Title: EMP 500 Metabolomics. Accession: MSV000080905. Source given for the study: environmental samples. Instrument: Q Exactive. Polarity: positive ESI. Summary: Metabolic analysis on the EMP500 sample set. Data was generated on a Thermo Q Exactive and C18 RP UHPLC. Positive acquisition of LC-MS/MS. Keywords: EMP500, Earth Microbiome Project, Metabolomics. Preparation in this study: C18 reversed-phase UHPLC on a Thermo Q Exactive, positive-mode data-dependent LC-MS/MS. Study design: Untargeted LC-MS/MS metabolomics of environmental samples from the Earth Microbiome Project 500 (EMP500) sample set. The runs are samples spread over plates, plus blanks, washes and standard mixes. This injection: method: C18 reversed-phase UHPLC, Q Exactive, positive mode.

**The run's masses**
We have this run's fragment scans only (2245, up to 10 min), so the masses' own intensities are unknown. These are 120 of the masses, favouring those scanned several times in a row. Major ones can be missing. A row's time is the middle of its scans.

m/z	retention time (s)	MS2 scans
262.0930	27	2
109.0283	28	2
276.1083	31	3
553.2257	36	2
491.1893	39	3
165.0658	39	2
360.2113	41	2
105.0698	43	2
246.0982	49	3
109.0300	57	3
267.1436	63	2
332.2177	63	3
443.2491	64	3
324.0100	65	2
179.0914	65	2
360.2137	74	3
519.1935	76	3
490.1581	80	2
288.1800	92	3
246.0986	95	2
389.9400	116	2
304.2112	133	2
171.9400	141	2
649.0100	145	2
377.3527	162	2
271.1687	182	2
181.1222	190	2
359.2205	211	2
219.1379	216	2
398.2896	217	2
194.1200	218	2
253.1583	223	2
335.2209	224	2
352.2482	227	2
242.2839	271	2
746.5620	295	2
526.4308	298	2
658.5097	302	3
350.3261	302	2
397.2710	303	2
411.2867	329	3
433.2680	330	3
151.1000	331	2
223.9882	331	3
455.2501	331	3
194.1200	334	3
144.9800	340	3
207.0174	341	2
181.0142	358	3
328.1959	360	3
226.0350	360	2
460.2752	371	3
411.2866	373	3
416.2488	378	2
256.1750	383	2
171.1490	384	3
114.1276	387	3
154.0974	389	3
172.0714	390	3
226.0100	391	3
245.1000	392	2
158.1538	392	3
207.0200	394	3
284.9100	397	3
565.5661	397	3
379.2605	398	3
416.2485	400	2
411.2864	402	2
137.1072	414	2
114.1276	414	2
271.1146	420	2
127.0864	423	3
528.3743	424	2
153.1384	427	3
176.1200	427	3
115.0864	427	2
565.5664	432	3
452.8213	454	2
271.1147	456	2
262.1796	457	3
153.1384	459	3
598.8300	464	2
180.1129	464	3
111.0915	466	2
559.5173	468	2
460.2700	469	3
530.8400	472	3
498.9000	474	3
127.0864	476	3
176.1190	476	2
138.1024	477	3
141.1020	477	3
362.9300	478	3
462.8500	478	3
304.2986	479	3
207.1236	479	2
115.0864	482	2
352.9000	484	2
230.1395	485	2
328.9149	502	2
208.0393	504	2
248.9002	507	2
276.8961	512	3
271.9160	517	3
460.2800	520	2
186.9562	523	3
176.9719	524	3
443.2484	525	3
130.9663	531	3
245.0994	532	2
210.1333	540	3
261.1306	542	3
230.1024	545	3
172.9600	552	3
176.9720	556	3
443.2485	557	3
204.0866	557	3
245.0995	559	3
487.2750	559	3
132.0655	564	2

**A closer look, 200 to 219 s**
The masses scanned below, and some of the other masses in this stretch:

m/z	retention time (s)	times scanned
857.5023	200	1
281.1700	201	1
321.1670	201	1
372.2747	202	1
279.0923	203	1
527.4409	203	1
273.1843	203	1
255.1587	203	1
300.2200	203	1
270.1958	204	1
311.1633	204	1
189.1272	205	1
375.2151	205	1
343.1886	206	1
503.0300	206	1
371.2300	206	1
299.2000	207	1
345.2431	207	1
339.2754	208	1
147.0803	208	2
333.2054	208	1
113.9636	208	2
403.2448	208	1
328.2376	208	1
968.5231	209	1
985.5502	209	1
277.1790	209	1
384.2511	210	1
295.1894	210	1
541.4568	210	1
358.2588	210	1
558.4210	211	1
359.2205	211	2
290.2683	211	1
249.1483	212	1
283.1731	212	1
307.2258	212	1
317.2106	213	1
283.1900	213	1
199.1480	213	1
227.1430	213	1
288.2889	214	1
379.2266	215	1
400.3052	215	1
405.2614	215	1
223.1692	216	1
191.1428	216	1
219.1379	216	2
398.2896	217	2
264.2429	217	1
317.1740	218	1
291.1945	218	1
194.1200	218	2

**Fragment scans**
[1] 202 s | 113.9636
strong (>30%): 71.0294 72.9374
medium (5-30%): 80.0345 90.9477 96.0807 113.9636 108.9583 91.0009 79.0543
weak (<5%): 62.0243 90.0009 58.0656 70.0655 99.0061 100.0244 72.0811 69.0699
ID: No annotation.

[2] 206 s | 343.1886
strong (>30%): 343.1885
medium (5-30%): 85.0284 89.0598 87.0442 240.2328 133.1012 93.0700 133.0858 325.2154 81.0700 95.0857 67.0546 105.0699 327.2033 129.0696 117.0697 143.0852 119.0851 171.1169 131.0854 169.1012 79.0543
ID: Ion formula probably C21H27O4+. This scan alone may not settle the call.
Fragment ions: 67.0546: C5H7+ | 79.0543: C6H7+ | 81.0700: C6H9+ | 85.0284: C4H5O2+ | 87.0442: C4H7O2+ | 93.0700: C7H9+ | 95.0857: C7H11+ | 105.0699: C8H9+ | 117.0697: C9H9+ | 119.0851: C9H11+ | 129.0696: C10H9+ | 131.0854: C10H11+ | 133.1012: C10H13+ | 143.0852: C11H11+ | 169.1012: C13H13+ | 171.1169: C13H15+ | 343.1885: C21H27O4+ precursor

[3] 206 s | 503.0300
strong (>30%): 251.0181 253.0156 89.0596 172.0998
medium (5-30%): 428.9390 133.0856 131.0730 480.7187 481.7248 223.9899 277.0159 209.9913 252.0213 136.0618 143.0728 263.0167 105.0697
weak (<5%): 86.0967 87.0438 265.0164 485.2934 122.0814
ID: Low-mass fragments fit 105.0697 C8H9+, 89.0596 C4H9O2+. Commonly read as 89.0596 (polyethylene glycol unit), though other structures fit.

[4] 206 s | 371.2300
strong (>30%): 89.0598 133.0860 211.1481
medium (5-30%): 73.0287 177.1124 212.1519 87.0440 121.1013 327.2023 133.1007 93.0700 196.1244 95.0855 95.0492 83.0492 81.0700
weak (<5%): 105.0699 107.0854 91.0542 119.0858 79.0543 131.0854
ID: [M+H]+ of C16H34O9; probably Octaethylene glycol, OCCOCCOCCOCCOCCOCCOCCOCCO or a near isomer.
Chance of each structure for C16H34O9 [M+H]+: Octaethylene glycol, OCCOCCOCCOCCOCCOCCOCCOCCO: 0.43 | something else: 0.57
Fragment ions: 73.0287: C3H5O2+ | 79.0543: C6H7+ | 81.0700: C6H9+ | 83.0492: C5H7O+ | 87.0440: C4H7O2+ | 89.0598: C4H9O2+ | 91.0542: C7H7+ | 93.0700: C7H9+ | 95.0492: C6H7O+ | 95.0855: C7H11+ | 105.0699: C8H9+ | 107.0854: C8H11+ | 119.0858: C9H11+ | 121.1013: C9H13+ | 131.0854: C10H11+ | 133.0860: C6H13O3+ | 133.1007: C10H13+ | 177.1124: C8H17O4+ | 327.2023: C14H31O8+ (C2H4O lost)

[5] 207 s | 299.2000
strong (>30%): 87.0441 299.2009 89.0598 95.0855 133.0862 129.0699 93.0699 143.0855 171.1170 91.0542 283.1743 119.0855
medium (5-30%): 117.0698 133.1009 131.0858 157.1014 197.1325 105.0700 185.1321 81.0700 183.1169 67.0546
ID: The ion is C20H27O2+.
Fragment ions: 67.0546: C5H7+ | 81.0700: C6H9+ | 87.0441: C4H7O2+ | 91.0542: C7H7+ | 93.0699: C7H9+ | 95.0855: C7H11+ | 105.0700: C8H9+ | 117.0698: C9H9+ | 119.0855: C9H11+ | 129.0699: C10H9+ | 131.0858: C10H11+ | 133.1009: C10H13+ | 143.0855: C11H11+ | 157.1014: C12H13+ | 171.1170: C13H15+ | 183.1169: C14H15+ | 185.1321: C14H17+ | 197.1325: C15H17+ | 299.2009: C20H27O2+ precursor

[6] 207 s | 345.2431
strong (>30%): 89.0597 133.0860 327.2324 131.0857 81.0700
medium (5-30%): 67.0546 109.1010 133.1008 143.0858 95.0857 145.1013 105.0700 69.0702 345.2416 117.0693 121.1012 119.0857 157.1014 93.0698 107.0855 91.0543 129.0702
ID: The ion is C22H33O3+.
Fragment ions: 67.0546: C5H7+ | 69.0702: C5H9+ | 81.0700: C6H9+ | 91.0543: C7H7+ | 93.0698: C7H9+ | 95.0857: C7H11+ | 105.0700: C8H9+ | 107.0855: C8H11+ | 109.1010: C8H13+ | 117.0693: C9H9+ | 119.0857: C9H11+ | 121.1012: C9H13+ | 129.0702: C10H9+ | 131.0857: C10H11+ | 133.1008: C10H13+ | 143.0858: C11H11+ | 145.1013: C11H13+ | 157.1014: C12H13+ | 327.2324: C22H31O2+ (H2O lost) | 345.2416: C22H33O3+ precursor

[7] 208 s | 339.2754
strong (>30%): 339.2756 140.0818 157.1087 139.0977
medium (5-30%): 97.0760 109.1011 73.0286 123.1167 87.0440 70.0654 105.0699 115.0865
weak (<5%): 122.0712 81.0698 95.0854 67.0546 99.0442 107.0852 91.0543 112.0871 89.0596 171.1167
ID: Tentative formulas, best first: C18H35N4O2+, score 0.84. The first would be C18H34N4O2 as [M+H]+. Assuming C18H35N4O2+: assigned ions: 171.1167 C13H15+, 157.1087 C6H13N4O+, 140.0818 C6H10N3O+, 139.0977 C6H11N4+, 123.1167 C9H15+, 122.0712 C6H8N3+, 115.0865 C5H11N2O+, 112.0871 C5H10N3+, 109.1011 C8H13+, 107.0852 C8H11+, 105.0699 C8H9+, 99.0442 C5H7O2+, 97.0760 C5H9N2+, 95.0854 C7H11+, 91.0543 C7H7+, 87.0440 C4H7O2+, 81.0698 C6H9+, 73.0286 C3H5O2+, 70.0654 C4H8N+, 67.0546 C5H7+.

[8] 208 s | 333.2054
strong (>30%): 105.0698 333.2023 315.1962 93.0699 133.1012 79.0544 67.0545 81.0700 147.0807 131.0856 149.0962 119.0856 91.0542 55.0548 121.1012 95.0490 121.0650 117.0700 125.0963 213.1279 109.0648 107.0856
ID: The ion is C20H29O4+.
Fragment ions: 55.0548: C4H7+ | 67.0545: C5H7+ | 79.0544: C6H7+ | 81.0700: C6H9+ | 91.0542: C7H7+ | 93.0699: C7H9+ | 95.0490: C6H7O+ | 105.0698: C8H9+ | 107.0856: C8H11+ | 109.0648: C7H9O+ | 117.0700: C9H9+ | 119.0856: C9H11+ | 121.0650: C8H9O+ | 121.1012: C9H13+ | 125.0963: C8H13O+ | 131.0856: C10H11+ | 133.1012: C10H13+ | 147.0807: C10H11O+ | 149.0962: C10H13O+ | 213.1279: C15H17O+ | 315.1962: C20H27O3+ (H2O lost) | 333.2023: C20H29O4+ precursor

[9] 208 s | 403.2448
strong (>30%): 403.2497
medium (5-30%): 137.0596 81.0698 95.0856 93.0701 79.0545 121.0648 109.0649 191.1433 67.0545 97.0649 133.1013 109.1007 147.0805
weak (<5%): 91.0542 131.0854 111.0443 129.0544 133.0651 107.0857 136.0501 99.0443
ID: Low-mass fragments fit 133.1013 C10H13+, 131.0854 C10H11+, 121.0648 C8H9O+, 111.0443 C6H7O2+, 109.1007 C8H13+, 109.0649 C7H9O+, 107.0857 C8H11+, 99.0443 C5H7O2+, 97.0649 C6H9O+, 95.0856 C7H11+, 93.0701 C7H9+, 91.0542 C7H7+, 81.0698 C6H9+, 79.0545 C6H7+, 67.0545 C5H7+. Commonly read as 91.0542 (benzyl or tropylium), though other structures fit. Tentative formulas, best first: C22H36NaO5+, score 0.18.

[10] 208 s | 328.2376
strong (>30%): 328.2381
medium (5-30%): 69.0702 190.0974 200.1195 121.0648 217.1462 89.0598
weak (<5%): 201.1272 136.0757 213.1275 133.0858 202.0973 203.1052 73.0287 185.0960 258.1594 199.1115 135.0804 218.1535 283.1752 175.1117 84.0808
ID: Low-mass fragments fit 89.0598 C4H9O2+, 84.0808 C5H10N+, 73.0287 C3H5O2+, 69.0702 C5H9+. Commonly read as 89.0598 (polyethylene glycol unit), though other structures fit.

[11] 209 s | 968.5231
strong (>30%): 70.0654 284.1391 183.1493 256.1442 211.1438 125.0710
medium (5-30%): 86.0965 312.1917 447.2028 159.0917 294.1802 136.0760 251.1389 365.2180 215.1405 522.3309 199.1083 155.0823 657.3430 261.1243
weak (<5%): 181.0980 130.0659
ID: Low-mass fragments fit 159.0917 C10H11N2+, 136.0760 C8H10NO+, 125.0710 C6H9N2O+, 86.0965 C5H12N+, 70.0654 C4H8N+. Commonly read as 159.0917 (tryptophan immonium), 86.0965 (leucine or isoleucine immonium), 70.0654 (proline immonium), though other structures fit.

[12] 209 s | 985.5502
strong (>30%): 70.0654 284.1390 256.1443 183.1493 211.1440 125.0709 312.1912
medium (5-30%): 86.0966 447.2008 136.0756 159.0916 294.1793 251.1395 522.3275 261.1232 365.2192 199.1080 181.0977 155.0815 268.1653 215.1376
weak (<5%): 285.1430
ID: Low-mass fragments fit 159.0916 C10H11N2+, 86.0966 C5H12N+, 70.0654 C4H8N+. Commonly read as 86.0966 (leucine or isoleucine immonium), 70.0654 (proline immonium), though other structures fit.

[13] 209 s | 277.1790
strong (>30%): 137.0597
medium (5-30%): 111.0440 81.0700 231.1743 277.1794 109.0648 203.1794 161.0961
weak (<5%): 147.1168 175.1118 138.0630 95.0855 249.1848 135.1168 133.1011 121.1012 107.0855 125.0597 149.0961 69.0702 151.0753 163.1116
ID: The ion is C17H25O3+.
Fragment ions: 81.0700: C6H9+ | 109.0648: C7H9O+ | 111.0440: C6H7O2+ | 137.0597: C8H9O2+ | 147.1168: C11H15+ | 161.0961: C11H13O+ | 175.1118: C12H15O+ | 203.1794: C15H23+ (C2H2O3 lost) | 231.1743: C16H23O+ (CH2O2 lost) | 277.1794: C17H25O3+ precursor

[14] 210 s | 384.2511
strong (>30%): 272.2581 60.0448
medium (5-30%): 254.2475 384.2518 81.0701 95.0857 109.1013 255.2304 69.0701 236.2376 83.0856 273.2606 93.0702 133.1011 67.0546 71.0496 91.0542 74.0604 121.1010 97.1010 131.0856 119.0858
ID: Low-mass fragments fit 133.1011 C10H13+, 131.0856 C10H11+, 121.1010 C9H13+, 119.0858 C9H11+, 109.1013 C8H13+, 97.1010 C7H13+, 95.0857 C7H11+, 93.0702 C7H9+, 91.0542 C7H7+, 83.0856 C6H11+, 81.0701 C6H9+, 74.0604 C3H8NO+, 71.0496 C4H7O+, 69.0701 C5H9+, 67.0546 C5H7+, 60.0448 C2H6NO+.

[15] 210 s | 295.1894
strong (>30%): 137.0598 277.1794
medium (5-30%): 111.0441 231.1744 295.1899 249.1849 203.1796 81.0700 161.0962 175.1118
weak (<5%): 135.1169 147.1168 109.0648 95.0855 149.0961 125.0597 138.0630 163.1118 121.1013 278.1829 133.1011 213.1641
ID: The ion is C17H27O4+.
Fragment ions: 81.0700: C6H9+ | 109.0648: C7H9O+ | 111.0441: C6H7O2+ | 135.1169: C10H15+ | 137.0598: C8H9O2+ | 147.1168: C11H15+ | 161.0962: C11H13O+ | 175.1118: C12H15O+ | 203.1796: C15H23+ (C2H4O4 lost) | 231.1744: C16H23O+ (CH2O2 + H2O lost) | 249.1849: C16H25O2+ (CH2O2 lost) | 277.1794: C17H25O3+ (H2O lost) | 295.1899: C17H27O4+ precursor

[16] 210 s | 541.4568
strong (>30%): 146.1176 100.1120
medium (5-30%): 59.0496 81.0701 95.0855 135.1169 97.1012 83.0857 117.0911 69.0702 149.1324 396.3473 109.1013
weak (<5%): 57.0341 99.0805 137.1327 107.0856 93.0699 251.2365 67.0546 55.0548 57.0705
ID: Tentative formulas, best first: C31H61N2O5+, score 0.80. Assuming C31H61N2O5+: peaks explained: 396.3473 C24H46NO3+, 149.1324 C11H17+, 146.1176 C7H16NO2+, 137.1327 C10H17+, 135.1169 C10H15+, 117.0911 C6H13O2+, 109.1013 C8H13+, 107.0856 C8H11+, 100.1120 C6H14N+, 99.0805 C6H11O+, 97.1012 C7H13+, 95.0855 C7H11+, 83.0857 C6H11+, 81.0701 C6H9+, 69.0702 C5H9+, 59.0496 C3H7O+, 57.0341 C3H5O+.

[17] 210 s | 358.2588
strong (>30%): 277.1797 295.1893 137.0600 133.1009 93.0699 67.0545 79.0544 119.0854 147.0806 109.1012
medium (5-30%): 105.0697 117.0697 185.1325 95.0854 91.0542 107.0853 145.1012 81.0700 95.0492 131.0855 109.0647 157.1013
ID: Ion formula probably C19H36NO5+.
Fragment ions: 67.0545: C5H7+ | 79.0544: C6H7+ | 81.0700: C6H9+ | 91.0542: C7H7+ | 93.0699: C7H9+ | 95.0492: C6H7O+ | 95.0854: C7H11+ | 105.0697: C8H9+ | 107.0853: C8H11+ | 109.0647: C7H9O+ | 109.1012: C8H13+ | 117.0697: C9H9+ | 119.0854: C9H11+ | 131.0855: C10H11+ | 133.1009: C10H13+ | 137.0600: C8H9O2+ | 145.1012: C11H13+ | 147.0806: C10H11O+ | 157.1013: C12H13+ | 185.1325: C14H17+ | 277.1797: C17H25O3+ | 295.1893: C17H27O4+

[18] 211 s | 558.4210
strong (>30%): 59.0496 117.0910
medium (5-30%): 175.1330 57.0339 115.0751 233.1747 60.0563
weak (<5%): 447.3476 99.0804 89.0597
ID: PPG (9), CC(O)COC(C)COC(C)COC(C)COC(C)COC(C)COC(C)COC(C)COC(C)CO; C27H56O10, [M+NH4]+. No standard was run. Class: Organooxygen compounds.
Chance of each structure for C27H56O10 [M+NH4]+: PPG (9), CC(O)COC(C)COC(C)COC(C)COC(C)COC(C)COC(C)COC(C)COC(C)CO: 0.96 | something else: 0.04
Fragment ions: 57.0339: C3H5O+ | 59.0496: C3H7O+ | 115.0751: C6H11O2+ | 117.0910: C6H13O2+ | 175.1330: C9H19O3+ | 233.1747: C12H25O4+

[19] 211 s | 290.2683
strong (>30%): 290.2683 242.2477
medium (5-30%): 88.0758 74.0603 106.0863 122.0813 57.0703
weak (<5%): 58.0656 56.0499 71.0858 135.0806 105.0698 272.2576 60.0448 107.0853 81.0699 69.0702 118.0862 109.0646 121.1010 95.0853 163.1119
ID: The ion is C16H36NO3+.
Fragment ions: 56.0499: C3H6N+ | 57.0703: C4H9+ | 58.0656: C3H8N+ | 60.0448: C2H6NO+ | 69.0702: C5H9+ | 71.0858: C5H11+ | 74.0603: C3H8NO+ | 81.0699: C6H9+ | 88.0758: C4H10NO+ | 95.0853: C7H11+ | 105.0698: C8H9+ | 106.0863: C4H12NO2+ | 107.0853: C8H11+ | 109.0646: C7H9O+ | 118.0862: C5H12NO2+ | 121.1010: C9H13+ | 122.0813: C4H12NO3+ | 242.2477: C15H32NO+ (CH4O2 lost) | 272.2576: C16H34NO2+ (H2O lost) | 290.2683: C16H36NO3+ precursor

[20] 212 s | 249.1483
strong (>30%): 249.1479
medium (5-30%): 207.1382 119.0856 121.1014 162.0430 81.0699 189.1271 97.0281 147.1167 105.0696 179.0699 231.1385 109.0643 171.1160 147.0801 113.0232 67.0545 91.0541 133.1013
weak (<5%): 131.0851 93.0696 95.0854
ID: The ion is C15H21O3+.
Fragment ions: 67.0545: C5H7+ | 81.0699: C6H9+ | 91.0541: C7H7+ | 93.0696: C7H9+ | 95.0854: C7H11+ | 97.0281: C5H5O2+ | 105.0696: C8H9+ | 109.0643: C7H9O+ | 113.0232: C5H5O3+ | 119.0856: C9H11+ | 121.1014: C9H13+ | 131.0851: C10H11+ | 133.1013: C10H13+ | 147.0801: C10H11O+ | 147.1167: C11H15+ | 171.1160: C13H15+ (C2H6O3 lost) | 179.0699: C10H11O3+ (C5H10 lost) | 189.1271: C13H17O+ (C2H4O2 lost) | 207.1382: C13H19O2+ (C2H2O lost) | 231.1385: C15H19O2+ (H2O lost) | 249.1479: C15H21O3+ precursor

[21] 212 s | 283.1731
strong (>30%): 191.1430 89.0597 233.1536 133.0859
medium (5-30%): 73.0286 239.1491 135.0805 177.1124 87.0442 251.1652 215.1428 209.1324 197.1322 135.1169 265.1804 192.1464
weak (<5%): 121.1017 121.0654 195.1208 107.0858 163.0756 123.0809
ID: The ion is C12H27O7+. This scan alone may not settle the call.
Fragment ions: 73.0286: C3H5O2+ | 87.0442: C4H7O2+ | 89.0597: C4H9O2+ | 107.0858: C8H11+ | 121.0654: C8H9O+ | 121.1017: C9H13+ | 123.0809: C8H11O+ | 133.0859: C6H13O3+ | 135.0805: C9H11O+ | 135.1169: C10H15+ | 177.1124: C8H17O4+ | 239.1491: C10H23O6+ (C2H4O lost)

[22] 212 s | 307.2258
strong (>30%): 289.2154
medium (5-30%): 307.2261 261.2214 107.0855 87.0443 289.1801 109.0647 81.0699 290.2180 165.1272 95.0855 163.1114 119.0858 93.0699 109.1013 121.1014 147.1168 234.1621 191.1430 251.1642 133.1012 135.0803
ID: The ion is C19H31O3+.
Fragment ions: 81.0699: C6H9+ | 87.0443: C4H7O2+ | 93.0699: C7H9+ | 95.0855: C7H11+ | 107.0855: C8H11+ | 109.0647: C7H9O+ | 109.1013: C8H13+ | 119.0858: C9H11+ | 121.1014: C9H13+ | 133.1012: C10H13+ | 135.0803: C9H11O+ | 147.1168: C11H15+ | 163.1114: C11H15O+ | 165.1272: C11H17O+ | 191.1430: C13H19O+ | 251.1642: C15H23O3+ (C4H8 lost) | 261.2214: C18H29O+ (CH2O2 lost) | 289.2154: C19H29O2+ (H2O lost) | 307.2261: C19H31O3+ precursor

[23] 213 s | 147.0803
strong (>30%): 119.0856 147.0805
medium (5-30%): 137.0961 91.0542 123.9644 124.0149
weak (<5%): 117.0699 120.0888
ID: The ion is C10H11O+. Class: Benzene and substituted derivatives.
Fragment ions: 91.0542: C7H7+ (C3H4O lost) | 117.0699: C9H9+ (CH2O lost) | 119.0856: C9H11+ (CO lost) | 147.0805: C10H11O+ precursor

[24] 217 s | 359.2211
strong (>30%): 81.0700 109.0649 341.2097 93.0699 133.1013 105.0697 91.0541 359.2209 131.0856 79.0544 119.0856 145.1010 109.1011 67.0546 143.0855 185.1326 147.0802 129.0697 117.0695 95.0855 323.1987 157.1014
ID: Likely formula C22H30O4 ([M+H]+, ion C22H31O4+).
Chance of each structure for C22H30O4 [M+H]+: Canrenoic acid, CC12CCC(=O)C=C1C=CC1C2CCC2(C)C1CCC2(O)CCC(=O)O: 0.14 | something else: 0.86
Fragment ions: 67.0546: C5H7+ | 79.0544: C6H7+ | 81.0700: C6H9+ | 91.0541: C7H7+ | 93.0699: C7H9+ | 95.0855: C7H11+ | 105.0697: C8H9+ | 109.0649: C7H9O+ | 109.1011: C8H13+ | 117.0695: C9H9+ | 119.0856: C9H11+ | 129.0697: C10H9+ | 131.0856: C10H11+ | 133.1013: C10H13+ | 143.0855: C11H11+ | 145.1010: C11H13+ | 147.0802: C10H11O+ | 157.1014: C12H13+ | 185.1326: C14H17+ | 341.2097: C22H29O3+ (H2O lost) | 359.2209: C22H31O4+ precursor

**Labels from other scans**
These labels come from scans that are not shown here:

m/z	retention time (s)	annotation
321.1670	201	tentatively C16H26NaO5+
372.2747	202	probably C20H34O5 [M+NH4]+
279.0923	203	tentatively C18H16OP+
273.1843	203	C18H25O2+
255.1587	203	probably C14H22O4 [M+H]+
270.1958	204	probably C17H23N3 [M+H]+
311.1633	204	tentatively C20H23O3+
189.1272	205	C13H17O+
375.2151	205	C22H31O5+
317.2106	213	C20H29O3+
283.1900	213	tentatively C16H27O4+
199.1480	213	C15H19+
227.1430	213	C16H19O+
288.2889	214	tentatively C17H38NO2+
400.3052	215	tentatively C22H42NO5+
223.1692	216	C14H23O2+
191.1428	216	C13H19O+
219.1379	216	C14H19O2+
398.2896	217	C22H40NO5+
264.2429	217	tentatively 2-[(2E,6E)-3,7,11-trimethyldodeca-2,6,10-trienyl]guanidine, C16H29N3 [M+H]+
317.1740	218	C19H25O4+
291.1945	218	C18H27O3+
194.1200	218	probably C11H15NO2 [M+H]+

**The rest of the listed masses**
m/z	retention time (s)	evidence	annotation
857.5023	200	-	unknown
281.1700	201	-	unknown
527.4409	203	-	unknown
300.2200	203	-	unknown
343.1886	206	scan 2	tentatively C21H27O4+
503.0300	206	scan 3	unknown
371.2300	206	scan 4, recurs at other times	likely Octaethylene glycol or an isomer, C16H34O9 [M+H]+, usually a lab contaminant (perhaps background, or a peak's tail)
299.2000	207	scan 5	C20H27O2+
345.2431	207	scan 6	C22H33O3+
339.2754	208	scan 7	unknown
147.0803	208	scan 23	C10H11O+
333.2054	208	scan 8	C20H29O4+
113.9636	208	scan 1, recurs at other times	unknown (perhaps background, or a peak's tail)
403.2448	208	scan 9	unknown
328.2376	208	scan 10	unknown
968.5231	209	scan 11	unknown
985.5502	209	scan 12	unknown
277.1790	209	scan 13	C17H25O3+
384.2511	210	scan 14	unknown
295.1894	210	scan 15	C17H27O4+
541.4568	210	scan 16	unknown
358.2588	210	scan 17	tentatively C19H36NO5+
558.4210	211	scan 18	PPG (9), C27H56O10 [M+NH4]+, usually a lab contaminant
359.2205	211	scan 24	probably C22H30O4 [M+H]+
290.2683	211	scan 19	C16H36NO3+
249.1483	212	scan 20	C15H21O3+
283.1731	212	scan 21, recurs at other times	probably C12H27O7+ (perhaps background, or a peak's tail)
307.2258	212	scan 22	C19H31O3+
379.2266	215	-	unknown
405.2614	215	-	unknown